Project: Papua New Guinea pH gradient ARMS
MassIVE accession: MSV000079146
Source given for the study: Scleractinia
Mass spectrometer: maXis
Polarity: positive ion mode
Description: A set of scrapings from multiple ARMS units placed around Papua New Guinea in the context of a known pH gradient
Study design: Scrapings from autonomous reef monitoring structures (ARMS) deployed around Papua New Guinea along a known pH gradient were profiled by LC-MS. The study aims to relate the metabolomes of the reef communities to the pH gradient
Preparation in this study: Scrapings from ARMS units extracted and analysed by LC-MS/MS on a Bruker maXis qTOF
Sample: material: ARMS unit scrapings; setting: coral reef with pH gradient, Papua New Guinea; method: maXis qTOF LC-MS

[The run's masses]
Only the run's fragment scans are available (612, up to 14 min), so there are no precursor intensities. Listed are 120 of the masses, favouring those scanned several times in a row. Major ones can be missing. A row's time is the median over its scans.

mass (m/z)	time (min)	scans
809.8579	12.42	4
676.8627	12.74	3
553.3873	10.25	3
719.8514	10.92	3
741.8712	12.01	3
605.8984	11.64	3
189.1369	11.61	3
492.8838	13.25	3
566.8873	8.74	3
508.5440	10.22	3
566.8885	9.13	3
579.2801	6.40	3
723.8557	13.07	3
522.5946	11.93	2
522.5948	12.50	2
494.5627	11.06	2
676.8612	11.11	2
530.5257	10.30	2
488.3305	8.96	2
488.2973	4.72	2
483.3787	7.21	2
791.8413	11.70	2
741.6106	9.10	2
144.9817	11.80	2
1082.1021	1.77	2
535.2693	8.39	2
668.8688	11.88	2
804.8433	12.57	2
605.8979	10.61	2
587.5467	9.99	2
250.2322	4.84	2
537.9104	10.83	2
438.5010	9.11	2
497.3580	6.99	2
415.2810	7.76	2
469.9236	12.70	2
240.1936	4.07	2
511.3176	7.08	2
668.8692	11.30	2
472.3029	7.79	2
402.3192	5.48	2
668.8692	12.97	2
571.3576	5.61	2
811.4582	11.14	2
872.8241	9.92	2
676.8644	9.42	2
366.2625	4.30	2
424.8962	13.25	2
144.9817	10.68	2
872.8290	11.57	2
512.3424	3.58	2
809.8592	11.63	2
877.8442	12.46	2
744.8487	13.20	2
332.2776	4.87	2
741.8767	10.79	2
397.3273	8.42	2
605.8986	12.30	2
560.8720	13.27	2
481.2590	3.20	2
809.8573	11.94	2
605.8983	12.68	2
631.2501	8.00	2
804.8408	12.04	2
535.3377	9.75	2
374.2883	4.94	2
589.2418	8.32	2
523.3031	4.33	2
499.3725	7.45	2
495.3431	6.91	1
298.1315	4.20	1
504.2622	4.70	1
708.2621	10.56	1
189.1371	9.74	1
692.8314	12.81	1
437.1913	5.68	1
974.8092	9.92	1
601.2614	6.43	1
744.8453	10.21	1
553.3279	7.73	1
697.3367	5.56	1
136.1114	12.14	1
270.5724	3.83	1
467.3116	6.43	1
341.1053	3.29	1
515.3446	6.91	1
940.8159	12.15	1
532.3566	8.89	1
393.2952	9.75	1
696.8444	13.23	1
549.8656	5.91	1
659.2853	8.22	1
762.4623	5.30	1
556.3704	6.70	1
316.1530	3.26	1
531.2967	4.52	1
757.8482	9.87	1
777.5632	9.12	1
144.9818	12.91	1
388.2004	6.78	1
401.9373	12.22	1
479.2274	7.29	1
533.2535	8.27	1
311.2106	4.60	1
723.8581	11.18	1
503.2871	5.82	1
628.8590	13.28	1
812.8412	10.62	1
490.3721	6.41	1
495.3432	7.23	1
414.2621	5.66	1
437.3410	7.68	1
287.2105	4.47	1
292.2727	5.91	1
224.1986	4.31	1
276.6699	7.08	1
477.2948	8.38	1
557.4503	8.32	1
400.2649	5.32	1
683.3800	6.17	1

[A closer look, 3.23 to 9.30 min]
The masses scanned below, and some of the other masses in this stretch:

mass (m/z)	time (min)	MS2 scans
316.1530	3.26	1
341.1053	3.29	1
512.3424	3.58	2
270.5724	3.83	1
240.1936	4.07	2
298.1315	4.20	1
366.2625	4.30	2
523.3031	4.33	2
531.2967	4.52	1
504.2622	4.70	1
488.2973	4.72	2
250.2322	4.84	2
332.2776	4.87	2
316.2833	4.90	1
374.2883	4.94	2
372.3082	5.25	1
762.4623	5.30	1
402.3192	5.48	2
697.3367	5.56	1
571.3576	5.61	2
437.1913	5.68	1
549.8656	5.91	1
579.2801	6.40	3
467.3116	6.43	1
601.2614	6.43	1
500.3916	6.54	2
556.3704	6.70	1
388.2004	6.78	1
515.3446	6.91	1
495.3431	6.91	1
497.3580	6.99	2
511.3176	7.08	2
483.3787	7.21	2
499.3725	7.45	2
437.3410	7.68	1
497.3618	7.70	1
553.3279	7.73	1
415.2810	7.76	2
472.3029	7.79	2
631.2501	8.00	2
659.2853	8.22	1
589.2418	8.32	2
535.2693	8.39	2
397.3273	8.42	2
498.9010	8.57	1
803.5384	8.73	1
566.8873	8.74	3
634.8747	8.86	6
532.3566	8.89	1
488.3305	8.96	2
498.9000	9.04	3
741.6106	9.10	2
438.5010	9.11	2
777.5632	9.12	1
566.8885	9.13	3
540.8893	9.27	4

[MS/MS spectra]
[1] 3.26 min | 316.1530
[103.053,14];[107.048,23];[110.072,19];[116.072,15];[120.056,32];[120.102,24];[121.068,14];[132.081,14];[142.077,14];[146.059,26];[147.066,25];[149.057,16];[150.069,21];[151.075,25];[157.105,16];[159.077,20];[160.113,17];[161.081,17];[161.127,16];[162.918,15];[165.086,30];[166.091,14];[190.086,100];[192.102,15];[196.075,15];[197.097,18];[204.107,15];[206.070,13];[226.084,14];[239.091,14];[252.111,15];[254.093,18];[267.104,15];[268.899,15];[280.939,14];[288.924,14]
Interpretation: Ion formula probably C18H22NO4+. Estimated probability 0.58.
Peak assignments: 103.053 = C8H7+; 107.048 = C7H7O+; 120.102 = C5H14NO2+; 132.081 = C9H10N+; 146.059 = C9H8NO+; 147.066 = C6H11O4+; 151.075 = C9H11O2+; 160.113 = C11H14N+; 161.081 = C7H13O4+; 190.086 = C11H12NO2+; 192.102 = C11H14NO2+; 196.075 = C13H10NO+; 197.097 = C14H13O+; 226.084 = C14H12NO2+ loss of C4H10O2; 267.104 = C17H15O3+

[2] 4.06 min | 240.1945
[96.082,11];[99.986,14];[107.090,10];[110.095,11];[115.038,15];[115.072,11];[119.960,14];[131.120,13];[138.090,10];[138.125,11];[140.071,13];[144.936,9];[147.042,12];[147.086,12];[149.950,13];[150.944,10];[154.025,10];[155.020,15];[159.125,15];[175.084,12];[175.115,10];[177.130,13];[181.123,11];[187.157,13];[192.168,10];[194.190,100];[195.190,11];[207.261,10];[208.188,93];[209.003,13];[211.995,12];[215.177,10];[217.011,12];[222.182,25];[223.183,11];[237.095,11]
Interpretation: Ion formula probably C14H26NO2+. Some main peaks are unassigned, so the spectrum may be mixed.

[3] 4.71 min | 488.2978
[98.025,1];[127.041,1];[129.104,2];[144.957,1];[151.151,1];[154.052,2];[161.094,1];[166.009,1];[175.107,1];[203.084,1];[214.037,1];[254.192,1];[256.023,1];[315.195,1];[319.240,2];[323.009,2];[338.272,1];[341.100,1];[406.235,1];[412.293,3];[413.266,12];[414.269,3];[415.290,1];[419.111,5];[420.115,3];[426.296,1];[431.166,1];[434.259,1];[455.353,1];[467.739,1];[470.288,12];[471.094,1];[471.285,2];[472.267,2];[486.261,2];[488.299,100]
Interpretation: [M+Na]+ of C26H43NO6; a weak lead is glycocholic acid, CC(CCC(=O)NCC(=O)O)C1CCC2C3C(O)CC4CC(O)CCC4(C)C3CC(O)C12C or something close to it. Estimated probability 0.58. Likely class: Steroids and steroid derivatives.
Peak assignments: 98.025 = C4H4NO2+; 166.009 = C5H5NNaO4+; 175.107 = C10H16NaO+; 254.192 = C18H24N+; 413.266 = C24H38NaO4+ loss of C2H5NO2; 426.296 = C25H41NNaO3+ loss of CH2O3; 470.288 = C26H41NNaO5+ loss of H2O; 472.267 = C25H39NNaO6+ loss of CH4; 488.299 = C26H43NNaO6+ (precursor)

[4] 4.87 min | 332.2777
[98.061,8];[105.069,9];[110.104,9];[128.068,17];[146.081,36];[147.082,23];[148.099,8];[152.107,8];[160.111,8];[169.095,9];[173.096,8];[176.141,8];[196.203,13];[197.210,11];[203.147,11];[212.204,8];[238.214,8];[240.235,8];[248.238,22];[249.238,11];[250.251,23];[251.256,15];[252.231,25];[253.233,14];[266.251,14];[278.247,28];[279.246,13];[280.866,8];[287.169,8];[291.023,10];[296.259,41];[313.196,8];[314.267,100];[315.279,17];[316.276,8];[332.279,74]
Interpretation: Ion formula probably C18H38NO4+. A better scan would help confirm this. Estimated probability 0.74.
Peak assignments: 98.061 = C5H8NO+; 105.069 = C8H9+; 128.068 = C6H10NO2+; 146.081 = C6H12NO3+; 147.082 = C10H11O+; 152.107 = C9H14NO+; 160.111 = C11H14N+; 176.141 = C12H18N+; 238.214 = C15H28NO+; 248.238 = C17H30N+; 250.251 = C17H32N+; 252.231 = C16H30NO+; 278.247 = C18H32NO+ loss of 3 H2O; 296.259 = C18H34NO2+ loss of 2 H2O; 314.267 = C18H36NO3+ loss of H2O; 332.279 = C18H38NO4+ (precursor)
Ranked candidates for C18H37NO4 [M+H]+: batzellaside A, CCCCCCCCCCC(O)CC1CC(O)C(O)C(CO)N1: 0.10; 1-dodecyl-2-(hydroxymethyl)piperidine-3,4,5-triol, CCCCCCCCCCCCN1CC(O)C(O)C(O)C1CO: 0.08; CCCCCCCCCCCCC(O)C1NC(CO)C(O)C1O: 0.03; none of these: 0.79

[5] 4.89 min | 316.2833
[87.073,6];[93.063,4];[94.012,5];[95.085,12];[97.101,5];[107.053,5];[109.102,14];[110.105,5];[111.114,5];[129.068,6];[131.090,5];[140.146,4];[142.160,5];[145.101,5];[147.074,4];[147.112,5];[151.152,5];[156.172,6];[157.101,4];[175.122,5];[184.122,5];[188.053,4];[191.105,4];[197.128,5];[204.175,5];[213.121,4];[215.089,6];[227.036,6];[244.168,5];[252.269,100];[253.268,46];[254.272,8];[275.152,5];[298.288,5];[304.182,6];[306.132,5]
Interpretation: Ion formula probably C18H38NO3+. Estimated probability 0.87.
Peak assignments: 95.085 = C7H11+; 97.101 = C7H13+; 109.102 = C8H13+; 142.160 = C9H20N+; 145.101 = C11H13+; 252.269 = C17H34N+ loss of CH2O2 + H2O

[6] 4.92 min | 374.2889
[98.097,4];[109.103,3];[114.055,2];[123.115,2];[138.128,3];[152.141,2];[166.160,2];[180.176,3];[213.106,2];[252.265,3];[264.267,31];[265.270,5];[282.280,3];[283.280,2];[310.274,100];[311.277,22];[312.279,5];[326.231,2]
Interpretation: Ion formula probably C20H40NO5+. Estimated probability 0.71.
Peak assignments: 98.097 = C6H12N+; 264.267 = C18H34N+; 310.274 = C19H36NO2+ loss of CH2O2 + H2O

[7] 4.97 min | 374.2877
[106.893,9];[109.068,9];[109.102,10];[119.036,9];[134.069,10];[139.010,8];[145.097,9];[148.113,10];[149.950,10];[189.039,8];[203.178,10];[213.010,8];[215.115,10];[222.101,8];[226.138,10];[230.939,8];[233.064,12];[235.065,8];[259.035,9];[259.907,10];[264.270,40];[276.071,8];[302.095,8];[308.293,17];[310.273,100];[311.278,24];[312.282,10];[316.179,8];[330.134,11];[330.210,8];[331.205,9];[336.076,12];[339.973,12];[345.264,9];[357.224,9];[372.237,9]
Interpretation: Ion formula probably C20H40NO5+. A better scan would help confirm this. Estimated probability 0.66.
Peak assignments: 109.102 = C8H13+; 148.113 = C10H14N+; 203.178 = C15H23+; 264.270 = C18H34N+; 310.273 = C19H36NO2+ loss of CH2O2 + H2O; 345.264 = C19H37O5+ loss of CH3N

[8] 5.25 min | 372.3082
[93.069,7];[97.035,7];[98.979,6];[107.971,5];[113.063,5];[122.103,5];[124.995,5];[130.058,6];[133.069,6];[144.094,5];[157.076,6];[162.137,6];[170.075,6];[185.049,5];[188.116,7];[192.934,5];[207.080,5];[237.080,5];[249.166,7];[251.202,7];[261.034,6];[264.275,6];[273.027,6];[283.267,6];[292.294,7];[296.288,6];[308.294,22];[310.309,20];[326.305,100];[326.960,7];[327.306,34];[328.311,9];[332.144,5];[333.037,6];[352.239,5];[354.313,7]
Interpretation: Ion formula probably C21H42NO4+. Estimated probability 0.63.
Peak assignments: 93.069 = C7H9+; 308.294 = C20H38NO+ loss of CH2O2 + H2O; 310.309 = C20H40NO+ loss of CH2O3; 326.305 = C20H40NO2+ loss of CH2O2

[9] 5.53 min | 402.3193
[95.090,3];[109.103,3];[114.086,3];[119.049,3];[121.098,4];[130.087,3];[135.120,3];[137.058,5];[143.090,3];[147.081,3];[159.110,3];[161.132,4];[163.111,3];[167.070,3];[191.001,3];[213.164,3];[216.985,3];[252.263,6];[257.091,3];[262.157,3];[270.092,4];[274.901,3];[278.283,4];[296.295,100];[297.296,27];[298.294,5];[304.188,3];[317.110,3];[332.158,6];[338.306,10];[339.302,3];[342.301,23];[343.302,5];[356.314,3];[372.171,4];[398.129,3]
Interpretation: Ion formula probably C22H44NO5+. Estimated probability 0.60.
Peak assignments: 137.058 = C8H9O2+; 278.283 = C19H36N+; 296.295 = C19H38NO+; 338.306 = C21H40NO2+ loss of CH2O2 + H2O; 342.301 = C20H40NO3+ loss of C2H4O2

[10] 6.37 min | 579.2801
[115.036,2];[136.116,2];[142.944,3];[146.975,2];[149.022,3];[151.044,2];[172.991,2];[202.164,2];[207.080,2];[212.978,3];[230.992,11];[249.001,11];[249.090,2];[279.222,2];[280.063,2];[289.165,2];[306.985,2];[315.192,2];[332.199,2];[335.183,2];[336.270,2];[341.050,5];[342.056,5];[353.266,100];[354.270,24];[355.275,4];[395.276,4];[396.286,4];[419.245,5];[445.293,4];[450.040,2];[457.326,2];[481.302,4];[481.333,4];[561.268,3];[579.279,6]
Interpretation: Likely the lipid SQMG 16:0 (C25H48O11S, [M+Na]+). Estimated probability 0.71.
Peak assignments: 481.302 = C23H45O10+ loss of C2H3NaOS; 579.279 = C25H48NaO11S+ (precursor)

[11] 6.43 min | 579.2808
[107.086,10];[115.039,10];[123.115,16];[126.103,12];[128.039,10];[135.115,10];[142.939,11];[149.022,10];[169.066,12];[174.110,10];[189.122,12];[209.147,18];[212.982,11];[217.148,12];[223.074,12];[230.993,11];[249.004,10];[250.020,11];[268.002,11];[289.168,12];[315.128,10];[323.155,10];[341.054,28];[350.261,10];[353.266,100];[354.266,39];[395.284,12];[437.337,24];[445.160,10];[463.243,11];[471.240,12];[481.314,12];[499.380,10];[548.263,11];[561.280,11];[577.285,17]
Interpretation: Tentatively the lipid SQMG 16:0 (C25H48O11S, [M+Na]+). Estimated probability 0.52.
Peak assignments: 107.086 = C8H11+; 115.039 = C5H7O3+; 142.939 = C2NaO4S+; 189.122 = C11H18NaO+; 395.284 = C20H43O5S+; 481.314 = C25H46NaO7+ loss of H2O4S

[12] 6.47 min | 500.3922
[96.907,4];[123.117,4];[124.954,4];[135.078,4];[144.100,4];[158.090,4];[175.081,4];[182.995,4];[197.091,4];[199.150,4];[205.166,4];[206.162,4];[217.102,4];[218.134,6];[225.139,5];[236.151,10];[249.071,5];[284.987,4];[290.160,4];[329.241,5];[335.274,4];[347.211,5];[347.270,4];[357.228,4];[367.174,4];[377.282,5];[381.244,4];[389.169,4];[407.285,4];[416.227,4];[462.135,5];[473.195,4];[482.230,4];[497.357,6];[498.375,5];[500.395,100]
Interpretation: Ion formula probably C28H54NO6+. A better scan would help confirm this.

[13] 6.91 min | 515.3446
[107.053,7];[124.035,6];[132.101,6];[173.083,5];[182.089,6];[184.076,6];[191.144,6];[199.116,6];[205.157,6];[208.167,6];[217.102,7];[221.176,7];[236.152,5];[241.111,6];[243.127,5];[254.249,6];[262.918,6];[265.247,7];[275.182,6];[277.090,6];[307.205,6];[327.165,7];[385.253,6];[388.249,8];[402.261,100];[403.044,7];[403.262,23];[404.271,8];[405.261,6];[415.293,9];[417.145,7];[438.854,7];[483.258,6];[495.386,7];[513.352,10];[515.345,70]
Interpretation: Ion formula probably C28H48N2NaO5+. A better scan would help confirm this. Estimated probability 0.69.
Peak assignments: 124.035 = C4H7NNaO2+; 132.101 = C6H14NO2+; 184.076 = C12H10NO+; 191.144 = C13H19O+; 254.249 = C16H32NO+; 265.247 = C16H34NaO+; 307.205 = C20H28NaO+; 327.165 = C17H24N2NaO3+; 404.271 = C22H39NNaO4+; 515.345 = C28H48N2NaO5+ (precursor)
Ranked candidates for C28H48N2O5 [M+Na]+: Kanamienamide, CCC(=CC(=O)N(C)C=CCCCC1CCC(C)CC(C)C(=O)N(C)C(CC(C)C)C(=O)O1)OC: 0.30; none of these: 0.70

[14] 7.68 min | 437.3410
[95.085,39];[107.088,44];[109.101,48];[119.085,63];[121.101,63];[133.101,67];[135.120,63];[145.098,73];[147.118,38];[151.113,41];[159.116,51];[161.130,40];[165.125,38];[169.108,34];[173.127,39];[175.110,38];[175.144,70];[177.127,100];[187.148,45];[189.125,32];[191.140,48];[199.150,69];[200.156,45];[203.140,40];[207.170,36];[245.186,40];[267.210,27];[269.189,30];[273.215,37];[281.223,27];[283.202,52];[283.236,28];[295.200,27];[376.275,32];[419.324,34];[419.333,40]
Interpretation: Ion formula probably C30H45O2+. A better scan would help confirm this. Estimated probability 0.84.
Peak assignments: 95.085 = C7H11+; 109.101 = C8H13+; 119.085 = C9H11+; 121.101 = C9H13+; 133.101 = C10H13+; 151.113 = C10H15O+; 159.116 = C12H15+; 165.125 = C11H17O+; 175.110 = C12H15O+; 177.127 = C12H17O+; 187.148 = C14H19+; 189.125 = C13H17O+; 199.150 = C15H19+; 245.186 = C17H25O+; 267.210 = C20H27+; 269.189 = C19H25O+; 281.223 = C21H29+; 283.202 = C20H27O+; 419.333 = C30H43O+ loss of H2O

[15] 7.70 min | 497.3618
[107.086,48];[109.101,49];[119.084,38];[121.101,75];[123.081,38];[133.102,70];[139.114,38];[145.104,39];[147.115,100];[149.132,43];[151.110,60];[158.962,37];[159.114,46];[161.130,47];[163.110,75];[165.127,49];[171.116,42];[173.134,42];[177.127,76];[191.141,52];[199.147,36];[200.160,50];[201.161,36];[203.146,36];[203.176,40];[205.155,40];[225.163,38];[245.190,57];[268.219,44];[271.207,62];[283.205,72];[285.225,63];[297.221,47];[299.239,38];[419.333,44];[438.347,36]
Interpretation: Ion formula probably C32H49O4+. Estimated probability 0.84.
Peak assignments: 107.086 = C8H11+; 109.101 = C8H13+; 119.084 = C9H11+; 121.101 = C9H13+; 123.081 = C8H11O+; 133.102 = C10H13+; 147.115 = C11H15+; 149.132 = C11H17+; 151.110 = C10H15O+; 163.110 = C11H15O+; 165.127 = C11H17O+; 171.116 = C13H15+; 173.134 = C13H17+; 177.127 = C12H17O+; 191.141 = C13H19O+; 199.147 = C15H19+; 201.161 = C15H21+; 225.163 = C17H21+; 245.190 = C17H25O+; 271.207 = C19H27O+; 283.205 = C20H27O+; 297.221 = C21H29O+; 299.239 = C21H31O+; 419.333 = C30H43O+ loss of C2H6O3

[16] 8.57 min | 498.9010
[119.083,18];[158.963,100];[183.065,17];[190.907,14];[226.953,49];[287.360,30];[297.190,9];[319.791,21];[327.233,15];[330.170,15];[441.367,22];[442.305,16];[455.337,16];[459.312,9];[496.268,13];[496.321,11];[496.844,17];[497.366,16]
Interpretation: Reads as salt cluster ion. A better scan would help confirm this. Estimated probability 0.77.

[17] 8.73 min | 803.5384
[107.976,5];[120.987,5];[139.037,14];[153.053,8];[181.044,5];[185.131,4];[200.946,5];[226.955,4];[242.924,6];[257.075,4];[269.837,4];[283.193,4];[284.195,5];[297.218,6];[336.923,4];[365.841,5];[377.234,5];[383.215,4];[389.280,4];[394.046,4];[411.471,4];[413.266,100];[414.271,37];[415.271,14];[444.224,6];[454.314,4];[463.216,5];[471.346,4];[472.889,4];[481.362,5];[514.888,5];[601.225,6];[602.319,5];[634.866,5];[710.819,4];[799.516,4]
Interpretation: Ion formula probably C48H76NaO8+. Estimated probability 0.76.
Peak assignments: 181.044 = C7H10NaO4+; 283.193 = C16H27O4+; 377.234 = C22H33O5+

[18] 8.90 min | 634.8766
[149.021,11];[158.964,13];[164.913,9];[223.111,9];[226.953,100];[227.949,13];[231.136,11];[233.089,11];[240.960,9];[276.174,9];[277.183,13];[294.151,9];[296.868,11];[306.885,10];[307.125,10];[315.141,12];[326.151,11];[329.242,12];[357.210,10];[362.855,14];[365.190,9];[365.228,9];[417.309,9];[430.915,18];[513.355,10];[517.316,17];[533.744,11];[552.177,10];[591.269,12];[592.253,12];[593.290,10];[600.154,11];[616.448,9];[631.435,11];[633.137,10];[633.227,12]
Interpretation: Reads as salt cluster ion. A better scan would help confirm this. Estimated probability 0.75.

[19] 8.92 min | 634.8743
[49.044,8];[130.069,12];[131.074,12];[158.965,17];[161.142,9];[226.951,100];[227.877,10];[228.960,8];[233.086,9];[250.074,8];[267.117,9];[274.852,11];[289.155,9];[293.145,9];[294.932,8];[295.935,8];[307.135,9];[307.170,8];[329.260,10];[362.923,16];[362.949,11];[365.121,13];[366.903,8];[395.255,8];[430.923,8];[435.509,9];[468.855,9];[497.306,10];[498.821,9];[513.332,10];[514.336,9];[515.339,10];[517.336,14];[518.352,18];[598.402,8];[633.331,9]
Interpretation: Reads as salt cluster ion. A better scan would help confirm this. Estimated probability 0.75.

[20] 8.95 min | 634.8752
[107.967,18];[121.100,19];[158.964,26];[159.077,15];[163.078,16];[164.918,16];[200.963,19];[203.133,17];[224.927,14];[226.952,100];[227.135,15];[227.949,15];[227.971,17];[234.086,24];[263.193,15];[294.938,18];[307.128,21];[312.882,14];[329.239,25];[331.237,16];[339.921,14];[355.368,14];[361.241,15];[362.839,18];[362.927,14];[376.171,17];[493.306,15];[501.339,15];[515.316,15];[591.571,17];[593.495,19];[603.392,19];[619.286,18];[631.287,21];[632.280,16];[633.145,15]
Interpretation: Reads as salt cluster ion. A better scan would help confirm this. Estimated probability 0.77.

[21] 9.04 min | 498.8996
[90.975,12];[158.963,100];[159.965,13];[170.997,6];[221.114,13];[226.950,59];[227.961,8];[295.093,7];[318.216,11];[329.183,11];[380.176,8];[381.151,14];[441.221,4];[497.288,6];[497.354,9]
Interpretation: Reads as salt cluster ion. Estimated probability 0.80.

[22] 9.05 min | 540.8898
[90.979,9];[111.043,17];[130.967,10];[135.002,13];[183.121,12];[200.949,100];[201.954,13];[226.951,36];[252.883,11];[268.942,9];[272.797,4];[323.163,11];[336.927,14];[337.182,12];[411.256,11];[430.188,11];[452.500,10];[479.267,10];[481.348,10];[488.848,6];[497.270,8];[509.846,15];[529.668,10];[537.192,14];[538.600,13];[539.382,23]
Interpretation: Reads as inorganic or metal-containing ion. A better scan would help confirm this. Estimated probability 0.69.

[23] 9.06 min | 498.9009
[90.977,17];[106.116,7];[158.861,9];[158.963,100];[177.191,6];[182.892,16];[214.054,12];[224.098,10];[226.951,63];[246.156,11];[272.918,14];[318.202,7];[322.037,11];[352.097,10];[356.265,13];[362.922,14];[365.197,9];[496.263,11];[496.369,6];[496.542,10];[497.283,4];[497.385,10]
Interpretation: Reads as salt cluster ion. A better scan would help confirm this. Estimated probability 0.78.

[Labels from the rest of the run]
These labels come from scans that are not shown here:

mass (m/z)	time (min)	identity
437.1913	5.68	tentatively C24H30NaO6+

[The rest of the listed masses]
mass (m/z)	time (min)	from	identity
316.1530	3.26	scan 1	tentatively C18H22NO4+
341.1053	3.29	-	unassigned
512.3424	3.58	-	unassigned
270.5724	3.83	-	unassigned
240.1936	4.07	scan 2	tentatively C14H26NO2+ (the spectrum may be mixed)
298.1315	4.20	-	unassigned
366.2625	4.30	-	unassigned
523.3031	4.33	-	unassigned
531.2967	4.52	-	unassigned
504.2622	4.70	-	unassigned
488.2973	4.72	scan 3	tentatively glycocholic acid or an isomer, C26H43NO6 [M+Na]+
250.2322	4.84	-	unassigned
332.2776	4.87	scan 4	tentatively C18H38NO4+
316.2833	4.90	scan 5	tentatively C18H38NO3+
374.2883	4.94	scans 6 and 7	tentatively C20H40NO5+
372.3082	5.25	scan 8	tentatively C21H42NO4+
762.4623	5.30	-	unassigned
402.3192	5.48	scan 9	tentatively C22H44NO5+
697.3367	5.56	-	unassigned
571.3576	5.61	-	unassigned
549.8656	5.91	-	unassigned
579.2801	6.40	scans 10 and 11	likely SQMG 16:0, C25H48O11S [M+Na]+
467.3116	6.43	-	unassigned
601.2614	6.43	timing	probably [M+2Na-H]+ of the molecule that gives 579.2801 (likely SQMG 16:0)
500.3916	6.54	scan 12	tentatively C28H54NO6+
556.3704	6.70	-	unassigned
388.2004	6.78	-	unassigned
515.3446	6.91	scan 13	tentatively C28H48N2NaO5+
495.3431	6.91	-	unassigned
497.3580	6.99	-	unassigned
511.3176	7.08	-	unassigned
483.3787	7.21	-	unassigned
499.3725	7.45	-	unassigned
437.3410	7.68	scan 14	tentatively C30H45O2+
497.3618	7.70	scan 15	tentatively C32H49O4+
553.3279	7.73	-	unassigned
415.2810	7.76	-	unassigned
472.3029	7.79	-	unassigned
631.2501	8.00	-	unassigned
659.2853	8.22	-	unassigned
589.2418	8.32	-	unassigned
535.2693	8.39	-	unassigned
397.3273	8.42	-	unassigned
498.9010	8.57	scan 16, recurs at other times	probably a salt cluster ion (perhaps background, or a peak's tail)
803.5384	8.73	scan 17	tentatively C48H76NaO8+
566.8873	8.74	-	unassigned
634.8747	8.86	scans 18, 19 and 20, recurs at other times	probably a salt cluster ion (perhaps background, or a peak's tail)
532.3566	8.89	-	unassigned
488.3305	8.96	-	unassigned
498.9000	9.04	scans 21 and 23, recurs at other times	probably a salt cluster ion (perhaps background, or a peak's tail)
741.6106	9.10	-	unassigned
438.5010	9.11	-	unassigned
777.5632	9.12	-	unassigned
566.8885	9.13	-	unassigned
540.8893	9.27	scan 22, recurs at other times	probably an inorganic or metal-containing ion (perhaps background, or a peak's tail)

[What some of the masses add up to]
- At 6.40 min, 2 masses probably come from one molecule, likely SQMG 16:0 (C25H48O11S): 579.2801 [M+Na]+ and 601.2614 [M+2Na-H]+.